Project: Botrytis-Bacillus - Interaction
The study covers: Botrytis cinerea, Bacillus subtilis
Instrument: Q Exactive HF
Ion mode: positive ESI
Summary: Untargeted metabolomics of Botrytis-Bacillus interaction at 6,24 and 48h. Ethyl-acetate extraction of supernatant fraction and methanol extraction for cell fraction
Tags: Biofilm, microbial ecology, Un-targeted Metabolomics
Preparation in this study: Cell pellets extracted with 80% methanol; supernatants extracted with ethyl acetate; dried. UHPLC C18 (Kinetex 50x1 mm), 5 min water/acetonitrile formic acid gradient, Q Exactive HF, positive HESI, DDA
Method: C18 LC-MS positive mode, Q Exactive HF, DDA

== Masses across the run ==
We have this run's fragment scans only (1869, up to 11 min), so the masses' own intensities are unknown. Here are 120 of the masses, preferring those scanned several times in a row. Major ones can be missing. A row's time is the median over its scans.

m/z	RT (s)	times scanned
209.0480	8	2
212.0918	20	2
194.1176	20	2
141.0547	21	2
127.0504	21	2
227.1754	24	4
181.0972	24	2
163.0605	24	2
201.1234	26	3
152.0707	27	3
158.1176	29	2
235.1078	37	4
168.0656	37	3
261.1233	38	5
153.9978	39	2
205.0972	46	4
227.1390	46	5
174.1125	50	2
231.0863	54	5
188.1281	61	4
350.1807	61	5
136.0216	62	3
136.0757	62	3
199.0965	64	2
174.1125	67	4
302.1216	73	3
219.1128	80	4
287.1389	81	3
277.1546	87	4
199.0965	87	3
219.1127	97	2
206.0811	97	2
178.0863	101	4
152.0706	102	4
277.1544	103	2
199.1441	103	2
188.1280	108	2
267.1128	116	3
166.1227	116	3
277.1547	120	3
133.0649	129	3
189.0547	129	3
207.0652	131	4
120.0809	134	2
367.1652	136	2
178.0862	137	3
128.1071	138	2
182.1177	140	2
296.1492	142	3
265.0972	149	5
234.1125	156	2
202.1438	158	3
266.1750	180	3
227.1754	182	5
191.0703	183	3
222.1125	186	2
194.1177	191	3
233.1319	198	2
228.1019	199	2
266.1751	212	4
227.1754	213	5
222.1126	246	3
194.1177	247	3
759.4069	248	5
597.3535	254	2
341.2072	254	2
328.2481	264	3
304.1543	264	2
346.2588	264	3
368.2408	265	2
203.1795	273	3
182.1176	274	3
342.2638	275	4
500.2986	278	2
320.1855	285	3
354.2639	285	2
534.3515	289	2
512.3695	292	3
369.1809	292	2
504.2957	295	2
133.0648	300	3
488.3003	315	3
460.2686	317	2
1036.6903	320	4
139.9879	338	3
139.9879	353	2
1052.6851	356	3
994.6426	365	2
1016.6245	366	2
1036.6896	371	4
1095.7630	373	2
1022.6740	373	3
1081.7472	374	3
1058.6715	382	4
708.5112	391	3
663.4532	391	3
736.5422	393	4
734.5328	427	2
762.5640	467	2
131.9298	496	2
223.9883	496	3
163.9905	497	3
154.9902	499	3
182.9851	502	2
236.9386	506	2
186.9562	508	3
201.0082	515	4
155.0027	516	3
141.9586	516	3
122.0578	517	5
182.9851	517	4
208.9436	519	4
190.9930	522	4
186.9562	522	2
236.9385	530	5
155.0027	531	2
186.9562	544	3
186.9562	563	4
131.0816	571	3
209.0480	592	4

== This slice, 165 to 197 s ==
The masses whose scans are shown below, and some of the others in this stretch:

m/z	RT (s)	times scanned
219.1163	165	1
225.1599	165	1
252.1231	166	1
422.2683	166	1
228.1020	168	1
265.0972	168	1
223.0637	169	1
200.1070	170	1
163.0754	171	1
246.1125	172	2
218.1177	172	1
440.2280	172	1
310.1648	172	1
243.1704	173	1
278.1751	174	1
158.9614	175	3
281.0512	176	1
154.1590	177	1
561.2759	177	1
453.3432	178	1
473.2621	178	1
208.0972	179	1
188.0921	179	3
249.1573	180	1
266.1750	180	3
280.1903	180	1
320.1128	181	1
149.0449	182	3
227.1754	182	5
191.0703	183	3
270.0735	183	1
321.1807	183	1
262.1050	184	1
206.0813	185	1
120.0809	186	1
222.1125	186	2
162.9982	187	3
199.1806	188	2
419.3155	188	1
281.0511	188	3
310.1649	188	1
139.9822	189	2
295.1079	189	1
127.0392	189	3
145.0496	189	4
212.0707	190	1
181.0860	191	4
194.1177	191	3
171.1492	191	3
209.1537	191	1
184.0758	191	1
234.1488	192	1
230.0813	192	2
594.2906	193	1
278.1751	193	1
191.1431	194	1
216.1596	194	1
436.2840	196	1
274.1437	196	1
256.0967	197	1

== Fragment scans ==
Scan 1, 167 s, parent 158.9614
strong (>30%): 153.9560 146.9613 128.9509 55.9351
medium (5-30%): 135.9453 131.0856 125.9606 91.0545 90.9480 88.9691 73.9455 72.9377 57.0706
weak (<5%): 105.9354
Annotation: Reads as salt cluster ion. (p = 0.80)

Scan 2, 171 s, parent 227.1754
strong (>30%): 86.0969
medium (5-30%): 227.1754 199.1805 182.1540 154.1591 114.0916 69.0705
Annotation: The ion is C12H23N2O2+. (p = 1.00). Likely class: Carboxylic acids and derivatives.
Peaks:
- 227.1754: C12H23N2O2+ (precursor)
- 199.1805: C11H23N2O+ (loss of CO)
- 182.1540: C11H20NO+ (loss of CH3NO)
- 154.1591: C10H20N+ (loss of C2H3NO2)
- 114.0916: C6H12NO+
- 86.0969: C5H12N+
- 69.0705: C5H9+

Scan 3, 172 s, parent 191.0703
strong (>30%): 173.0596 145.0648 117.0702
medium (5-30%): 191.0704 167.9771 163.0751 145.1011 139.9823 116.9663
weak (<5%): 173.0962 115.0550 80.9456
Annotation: The ion is C11H11O3+. (p = 1.00).
Peaks:
- 191.0704: C11H11O3+ (precursor)
- 173.0596: C11H9O2+ (loss of H2O)
- 163.0751: C10H11O2+ (loss of CO)
- 145.0648: C10H9O+ (loss of CH2O2)
- 117.0702: C9H9+ (loss of C2H2O3)

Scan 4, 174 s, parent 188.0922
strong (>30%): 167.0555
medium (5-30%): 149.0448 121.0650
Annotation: Reads as siloxane background ion. (p = 0.95)

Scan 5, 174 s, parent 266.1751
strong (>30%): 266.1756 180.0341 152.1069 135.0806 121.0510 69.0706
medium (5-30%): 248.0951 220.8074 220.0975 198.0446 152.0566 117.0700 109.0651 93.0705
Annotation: The ion is C15H24NO3+. (p = 0.97).
Peaks:
- 266.1756: C15H24NO3+ (precursor)
- 152.1069: C9H14NO+
- 135.0806: C9H11O+
- 117.0700: C9H9+
- 109.0651: C7H9O+
- 93.0705: C7H9+
- 69.0706: C5H9+

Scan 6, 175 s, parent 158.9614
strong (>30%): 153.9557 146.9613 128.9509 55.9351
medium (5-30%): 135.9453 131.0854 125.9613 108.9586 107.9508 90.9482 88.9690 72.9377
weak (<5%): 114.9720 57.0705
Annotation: Reads as salt cluster ion. (p = 0.80)

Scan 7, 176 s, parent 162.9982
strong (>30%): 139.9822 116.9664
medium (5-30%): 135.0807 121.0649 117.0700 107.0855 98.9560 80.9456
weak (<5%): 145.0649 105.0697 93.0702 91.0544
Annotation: Reads as inorganic or metal-containing ion. (p = 0.80)

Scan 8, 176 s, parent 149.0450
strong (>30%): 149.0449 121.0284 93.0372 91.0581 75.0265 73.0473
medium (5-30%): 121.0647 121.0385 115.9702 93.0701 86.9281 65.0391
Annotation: No formula scored well. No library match.

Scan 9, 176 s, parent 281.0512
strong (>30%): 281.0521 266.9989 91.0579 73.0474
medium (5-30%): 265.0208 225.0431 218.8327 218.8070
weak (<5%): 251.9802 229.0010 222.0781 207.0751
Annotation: Reads as siloxane background ion. (p = 0.95)

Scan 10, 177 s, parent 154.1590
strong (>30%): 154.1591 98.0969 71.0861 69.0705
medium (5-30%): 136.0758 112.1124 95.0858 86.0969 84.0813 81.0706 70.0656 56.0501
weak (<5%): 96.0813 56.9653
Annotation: The ion is C10H20N+. (p = 1.00).
Peaks:
- 154.1591: C10H20N+ (precursor)
- 112.1124: C7H14N+ (loss of C3H6)
- 98.0969: C6H12N+ (loss of C4H8)
- 96.0813: C6H10N+ (loss of C4H10)
- 95.0858: C7H11+ (loss of C3H9N)
- 86.0969: C5H12N+ (loss of C5H8)
- 84.0813: C5H10N+ (loss of C5H10)
- 81.0706: C6H9+ (loss of C4H11N)
- 71.0861: C5H11+ (loss of C5H9N)
- 70.0656: C4H8N+ (loss of C6H12)
- 69.0705: C5H9+ (loss of C5H11N)
- 56.0501: C3H6N+ (loss of C7H14)

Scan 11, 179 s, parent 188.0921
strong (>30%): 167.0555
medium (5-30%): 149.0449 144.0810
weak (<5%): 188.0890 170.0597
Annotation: Reads as siloxane background ion. (p = 0.95)

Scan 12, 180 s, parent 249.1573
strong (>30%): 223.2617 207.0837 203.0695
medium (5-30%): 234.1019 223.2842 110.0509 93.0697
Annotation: The ion is C12H22N2NaO2+. This ion alone may not settle the call.

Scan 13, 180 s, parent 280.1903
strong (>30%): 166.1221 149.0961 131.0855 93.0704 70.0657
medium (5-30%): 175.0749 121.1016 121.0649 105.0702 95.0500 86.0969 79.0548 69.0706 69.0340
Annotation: Likely formula C16H25NO3 ([M+H]+, ion C16H26NO3+). (p = 0.74).
Peaks:
- 166.1221: C10H16NO+
- 149.0961: C10H13O+
- 131.0855: C10H11+
- 121.1016: C9H13+
- 121.0649: C8H9O+
- 105.0702: C8H9+
- 95.0500: C6H7O+
- 93.0704: C7H9+
- 86.0969: C5H12N+
- 79.0548: C6H7+
- 70.0657: C4H8N+
- 69.0706: C5H9+
- 69.0340: C4H5O+

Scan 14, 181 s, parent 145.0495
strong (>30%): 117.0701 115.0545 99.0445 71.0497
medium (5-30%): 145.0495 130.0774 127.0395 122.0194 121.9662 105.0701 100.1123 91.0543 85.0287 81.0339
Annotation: The ion is C6H9O4+. May be an in-source fragment. (p = 1.00).
Peaks:
- 145.0495: C6H9O4+ (precursor)
- 127.0395: C6H7O3+ (loss of H2O)
- 99.0445: C5H7O2+ (loss of CH2O2)
- 85.0287: C4H5O2+ (loss of C2H4O2)
- 81.0339: C5H5O+ (loss of CH2O2 + H2O)
- 71.0497: C4H7O+ (loss of C2H2O3)

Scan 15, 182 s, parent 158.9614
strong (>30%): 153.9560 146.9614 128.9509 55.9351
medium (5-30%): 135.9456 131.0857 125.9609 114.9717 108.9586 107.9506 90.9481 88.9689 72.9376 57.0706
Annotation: Reads as salt cluster ion. (p = 0.80)

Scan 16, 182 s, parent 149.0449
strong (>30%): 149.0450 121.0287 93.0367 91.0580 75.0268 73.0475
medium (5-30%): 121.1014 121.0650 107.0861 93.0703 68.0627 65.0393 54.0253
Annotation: No formula scored well. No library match.

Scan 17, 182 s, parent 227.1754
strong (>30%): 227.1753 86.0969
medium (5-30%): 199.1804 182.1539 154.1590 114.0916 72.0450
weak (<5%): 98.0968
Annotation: The ion is C12H23N2O2+. (p = 1.00). Likely class: Carboxylic acids and derivatives.
Peaks:
- 227.1753: C12H23N2O2+ (precursor)
- 199.1804: C11H23N2O+ (loss of CO)
- 182.1539: C11H20NO+ (loss of CH3NO)
- 154.1590: C10H20N+ (loss of C2H3NO2)
- 114.0916: C6H12NO+
- 86.0969: C5H12N+
- 72.0450: C3H6NO+

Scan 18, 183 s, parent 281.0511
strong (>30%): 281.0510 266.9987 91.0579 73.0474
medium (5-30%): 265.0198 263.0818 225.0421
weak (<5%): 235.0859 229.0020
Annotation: Reads as siloxane background ion. (p = 0.95)

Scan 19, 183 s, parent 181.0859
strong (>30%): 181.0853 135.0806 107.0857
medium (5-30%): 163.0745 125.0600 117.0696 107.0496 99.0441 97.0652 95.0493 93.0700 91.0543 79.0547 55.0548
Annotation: The ion is C10H13O3+. (p = 1.00).
Peaks:
- 181.0853: C10H13O3+ (precursor)
- 135.0806: C9H11O+ (loss of CH2O2)
- 125.0600: C7H9O2+ (loss of C3H4O)
- 117.0696: C9H9+ (loss of CH2O2 + H2O)
- 107.0857: C8H11+ (loss of C2H2O3)
- 107.0496: C7H7O+ (loss of C3H6O2)
- 99.0441: C5H7O2+ (loss of C5H6O)
- 97.0652: C6H9O+ (loss of C4H4O2)
- 95.0493: C6H7O+ (loss of C4H6O2)
- 93.0700: C7H9+ (loss of C3H4O3)
- 91.0543: C7H7+ (loss of C3H6O3)
- 79.0547: C6H7+
- 55.0548: C4H7+

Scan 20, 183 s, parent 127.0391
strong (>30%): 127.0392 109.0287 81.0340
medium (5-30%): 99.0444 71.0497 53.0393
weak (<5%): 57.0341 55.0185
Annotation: The ion is C6H7O3+. (p = 1.00).
Peaks:
- 127.0392: C6H7O3+ (precursor)
- 109.0287: C6H5O2+ (loss of H2O)
- 99.0444: C5H7O2+ (loss of CO)
- 81.0340: C5H5O+ (loss of CH2O2)
- 71.0497: C4H7O+ (loss of C2O2)
- 55.0185: C3H3O+ (loss of C3H4O2)
- 53.0393: C4H5+ (loss of C2H2O3)

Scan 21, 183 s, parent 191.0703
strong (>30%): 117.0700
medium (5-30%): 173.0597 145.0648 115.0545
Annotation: The ion is C11H11O3+. (p = 1.00).
Peaks:
- 173.0597: C11H9O2+ (loss of H2O)
- 145.0648: C10H9O+ (loss of CH2O2)
- 117.0700: C9H9+ (loss of C2H2O3)
- 115.0545: C9H7+ (loss of C2H4O3)

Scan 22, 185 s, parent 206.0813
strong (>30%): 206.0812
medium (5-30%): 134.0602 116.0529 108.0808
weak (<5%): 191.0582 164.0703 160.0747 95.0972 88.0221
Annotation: Likely formula C11H11NO3 ([M+H]+, ion C11H12NO3+). (p = 0.90).
Peaks:
- 206.0812: C11H12NO3+ (precursor)
- 191.0582: C10H9NO3+•
- 164.0703: C9H10NO2+ (loss of C2H2O)
- 134.0602: C8H8NO+ (loss of C3H4O2)
- 108.0808: C7H10N+ (loss of C4H2O3)

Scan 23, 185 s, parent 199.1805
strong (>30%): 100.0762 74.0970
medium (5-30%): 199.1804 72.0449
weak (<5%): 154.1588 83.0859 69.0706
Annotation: The ion is C11H23N2O+. (p = 1.00). Likely class: Organic carbonic acids and derivatives. May be an in-source fragment.
Peaks:
- 199.1804: C11H23N2O+ (precursor)
- 100.0762: C5H10NO+ (loss of C6H13N)
- 83.0859: C6H11+
- 74.0970: C4H12N+
- 72.0449: C3H6NO+
- 69.0706: C5H9+

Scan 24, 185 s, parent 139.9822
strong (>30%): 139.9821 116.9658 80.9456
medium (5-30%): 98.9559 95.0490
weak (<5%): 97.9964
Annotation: Reads as inorganic or metal-containing ion. (p = 0.65)

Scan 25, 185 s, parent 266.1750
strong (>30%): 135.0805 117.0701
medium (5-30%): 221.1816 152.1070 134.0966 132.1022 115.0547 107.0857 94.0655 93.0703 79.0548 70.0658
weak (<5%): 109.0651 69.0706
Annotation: Likely formula C15H23NO3 ([M+H]+, ion C15H24NO3+). (p = 0.71).
Peaks:
- 152.1070: C9H14NO+
- 135.0805: C9H11O+
- 134.0966: C9H12N+
- 132.1022: C6H14NO2+
- 117.0701: C9H9+
- 115.0547: C9H7+
- 107.0857: C8H11+
- 94.0655: C6H8N+
- 93.0703: C7H9+
- 79.0548: C6H7+
- 70.0658: C4H8N+
- 69.0706: C5H9+

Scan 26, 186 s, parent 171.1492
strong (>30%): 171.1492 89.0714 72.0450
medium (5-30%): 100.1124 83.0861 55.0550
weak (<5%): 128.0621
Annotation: Likely formula C9H18N2O ([M+H]+, ion C9H19N2O+). (p = 0.90).
Peaks:
- 171.1492: C9H19N2O+ (precursor)
- 100.1124: C6H14N+ (loss of C3H5NO)
- 89.0714: C3H9N2O+ (loss of C6H10)
- 83.0861: C6H11+ (loss of C3H8N2O)
- 72.0450: C3H6NO+ (loss of C6H13N)
- 55.0550: C4H7+
Structure candidates for C9H18N2O [M+H]+, most likely first:
- 3-Cyclohexyl-1,1-dimethylurea, CN(C)C(=O)NC1CCCCC1: 0.28
- other: 0.72

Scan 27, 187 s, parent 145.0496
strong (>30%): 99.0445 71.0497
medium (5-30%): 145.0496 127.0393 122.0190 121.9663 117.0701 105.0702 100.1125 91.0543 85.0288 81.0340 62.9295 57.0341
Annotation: The ion is C6H9O4+. May be an in-source fragment. (p = 1.00).
Peaks:
- 145.0496: C6H9O4+ (precursor)
- 127.0393: C6H7O3+ (loss of H2O)
- 99.0445: C5H7O2+ (loss of CH2O2)
- 85.0288: C4H5O2+ (loss of C2H4O2)
- 81.0340: C5H5O+ (loss of CH2O2 + H2O)
- 71.0497: C4H7O+ (loss of C2H2O3)
- 57.0341: C3H5O+ (loss of C3H4O3)

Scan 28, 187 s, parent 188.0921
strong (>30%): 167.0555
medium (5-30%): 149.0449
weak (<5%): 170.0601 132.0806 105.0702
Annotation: Reads as siloxane background ion. (p = 0.95)

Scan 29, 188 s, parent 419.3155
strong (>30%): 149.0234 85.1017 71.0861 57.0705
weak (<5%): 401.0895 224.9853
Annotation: Likely formula C26H42O4 ([M+H]+, ion C26H43O4+). (p = 0.98). Likely class: Benzene and substituted derivatives.
Peaks:
- 149.0234: C8H5O3+
- 85.1017: C6H13+
- 71.0861: C5H11+
- 57.0705: C4H9+

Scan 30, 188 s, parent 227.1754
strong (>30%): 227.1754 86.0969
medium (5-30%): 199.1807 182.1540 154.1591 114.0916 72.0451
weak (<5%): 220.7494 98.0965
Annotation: The ion is C12H23N2O2+. (p = 1.00). Likely class: Carboxylic acids and derivatives.
Peaks:
- 227.1754: C12H23N2O2+ (precursor)
- 199.1807: C11H23N2O+ (loss of CO)
- 182.1540: C11H20NO+ (loss of CH3NO)
- 154.1591: C10H20N+ (loss of C2H3NO2)
- 114.0916: C6H12NO+
- 86.0969: C5H12N+
- 72.0451: C3H6NO+

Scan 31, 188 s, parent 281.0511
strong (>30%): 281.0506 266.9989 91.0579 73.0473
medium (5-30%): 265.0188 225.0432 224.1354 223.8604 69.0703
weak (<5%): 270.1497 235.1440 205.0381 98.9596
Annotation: Reads as siloxane background ion. (p = 0.95)

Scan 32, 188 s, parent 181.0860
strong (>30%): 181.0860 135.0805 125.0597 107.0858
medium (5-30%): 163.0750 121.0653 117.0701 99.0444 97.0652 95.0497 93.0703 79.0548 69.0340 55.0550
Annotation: Level 3: related to the [M+H]+ ion of 4-hydroxyphenylacetic acid, O=C(O)Cc1ccc(O)cc1, with +C2H4 (+28.0313 Da). That gives C10H12O3 ([M+H]+). The scaffold is a hypothesis.
Peaks:
- 181.0860: C10H13O3+ (precursor)
- 135.0805: C9H11O+ (loss of CH2O2)
- 125.0597: C7H9O2+ (loss of C3H4O)
- 107.0858: C8H11+ (loss of C2H2O3)
- 97.0652: C6H9O+ (loss of C4H4O2)
- 95.0497: C6H7O+ (loss of C4H6O2)
- 93.0703: C7H9+ (loss of C3H4O3)
- 79.0548: C6H7+
- 55.0550: C4H7+

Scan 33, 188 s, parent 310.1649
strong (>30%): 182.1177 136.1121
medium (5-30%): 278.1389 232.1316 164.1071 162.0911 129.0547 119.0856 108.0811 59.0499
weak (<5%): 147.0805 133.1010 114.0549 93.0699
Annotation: The ion is C16H24NO5+. (p = 0.96).
Peaks:
- 278.1389: C15H20NO4+ (loss of CH4O)
- 182.1177: C10H16NO2+
- 164.1071: C10H14NO+
- 162.0911: C10H12NO+
- 147.0805: C10H11O+
- 136.1121: C9H14N+
- 133.1010: C10H13+
- 129.0547: C6H9O3+
- 119.0856: C9H11+
- 114.0549: C5H8NO2+
- 108.0811: C7H10N+
- 59.0499: C3H7O+

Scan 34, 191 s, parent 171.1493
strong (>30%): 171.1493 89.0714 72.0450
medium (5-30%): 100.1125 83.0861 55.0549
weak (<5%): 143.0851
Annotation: Likely formula C9H18N2O ([M+H]+, ion C9H19N2O+). (p = 0.89).
Peaks:
- 171.1493: C9H19N2O+ (precursor)
- 100.1125: C6H14N+ (loss of C3H5NO)
- 89.0714: C3H9N2O+ (loss of C6H10)
- 83.0861: C6H11+ (loss of C3H8N2O)
- 72.0450: C3H6NO+ (loss of C6H13N)
- 55.0549: C4H7+
Structure candidates for C9H18N2O [M+H]+, most likely first:
- 3-Cyclohexyl-1,1-dimethylurea, CN(C)C(=O)NC1CCCCC1: 0.28
- other: 0.72

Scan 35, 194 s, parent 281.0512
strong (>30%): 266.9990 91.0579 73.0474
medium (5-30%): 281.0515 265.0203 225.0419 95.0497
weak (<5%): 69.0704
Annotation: Reads as siloxane background ion. (p = 0.95)

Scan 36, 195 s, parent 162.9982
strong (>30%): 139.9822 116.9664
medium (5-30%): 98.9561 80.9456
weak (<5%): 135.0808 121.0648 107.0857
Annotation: Reads as inorganic or metal-containing ion. (p = 0.80)

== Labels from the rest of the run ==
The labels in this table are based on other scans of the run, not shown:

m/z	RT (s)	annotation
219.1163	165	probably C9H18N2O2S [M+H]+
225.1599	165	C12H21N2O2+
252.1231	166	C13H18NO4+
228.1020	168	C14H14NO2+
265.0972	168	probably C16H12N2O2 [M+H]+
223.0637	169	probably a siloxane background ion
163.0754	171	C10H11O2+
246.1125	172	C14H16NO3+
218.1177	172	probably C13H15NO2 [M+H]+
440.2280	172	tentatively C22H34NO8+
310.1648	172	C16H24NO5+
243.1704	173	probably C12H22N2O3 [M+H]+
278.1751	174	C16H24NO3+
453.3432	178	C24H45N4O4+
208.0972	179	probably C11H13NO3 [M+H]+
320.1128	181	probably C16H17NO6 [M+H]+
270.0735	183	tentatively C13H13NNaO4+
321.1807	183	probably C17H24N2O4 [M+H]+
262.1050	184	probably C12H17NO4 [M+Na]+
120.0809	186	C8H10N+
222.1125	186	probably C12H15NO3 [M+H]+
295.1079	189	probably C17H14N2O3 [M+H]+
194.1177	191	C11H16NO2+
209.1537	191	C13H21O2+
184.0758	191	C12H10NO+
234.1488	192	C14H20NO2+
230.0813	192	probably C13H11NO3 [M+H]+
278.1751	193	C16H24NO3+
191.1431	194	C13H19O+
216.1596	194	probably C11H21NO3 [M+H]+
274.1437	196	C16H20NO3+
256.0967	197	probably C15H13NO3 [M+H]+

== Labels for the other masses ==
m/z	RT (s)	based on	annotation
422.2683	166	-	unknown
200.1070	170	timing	probably [M+H-H2O]+ of the molecule that gives 218.1177 (C13H15NO2)
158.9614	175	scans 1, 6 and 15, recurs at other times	probably a salt cluster ion (perhaps background, or a peak's tail)
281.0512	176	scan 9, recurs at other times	probably a siloxane background ion (perhaps background, or a peak's tail)
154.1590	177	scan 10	C10H20N+
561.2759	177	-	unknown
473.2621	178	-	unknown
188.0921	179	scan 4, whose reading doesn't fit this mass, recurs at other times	unknown (perhaps background, or a peak's tail)
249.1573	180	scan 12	probably C12H22N2NaO2+
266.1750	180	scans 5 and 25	probably C15H23NO3 [M+H]+
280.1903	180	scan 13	probably C16H25NO3 [M+H]+
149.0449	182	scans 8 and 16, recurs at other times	unknown (perhaps background, or a peak's tail)
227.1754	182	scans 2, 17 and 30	C12H23N2O2+
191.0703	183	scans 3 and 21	C11H11O3+
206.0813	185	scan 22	probably C11H11NO3 [M+H]+
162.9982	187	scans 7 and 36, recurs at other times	probably an inorganic or metal-containing ion (perhaps background, or a peak's tail)
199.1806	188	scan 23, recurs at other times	C11H23N2O+ (perhaps background, or a peak's tail)
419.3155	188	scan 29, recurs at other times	probably C26H42O4 [M+H]+ (perhaps background, or a peak's tail)
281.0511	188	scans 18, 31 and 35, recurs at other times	probably a siloxane background ion (perhaps background, or a peak's tail)
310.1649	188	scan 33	C16H24NO5+
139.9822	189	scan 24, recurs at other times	probably an inorganic or metal-containing ion (perhaps background, or a peak's tail)
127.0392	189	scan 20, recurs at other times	C6H7O3+ (perhaps background, or a peak's tail)
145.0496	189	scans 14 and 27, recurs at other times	C6H9O4+ (perhaps background, or a peak's tail)
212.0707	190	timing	probably [M+H-H2O]+ of the molecule that gives 230.0813 (C13H11NO3)
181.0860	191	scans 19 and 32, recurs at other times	probably C10H12O3 [M+H]+ (perhaps background, or a peak's tail)
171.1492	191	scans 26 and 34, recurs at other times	probably C9H18N2O [M+H]+ (perhaps background, or a peak's tail)
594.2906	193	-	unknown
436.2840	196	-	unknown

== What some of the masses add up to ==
- At 172 s, 2 masses probably come from one molecule, C13H15NO2: 218.1177 [M+H]+ and 200.1070 [M+H-H2O]+.
- At 192 s, 2 masses probably come from one molecule, C13H11NO3: 230.0813 [M+H]+ and 212.0707 [M+H-H2O]+.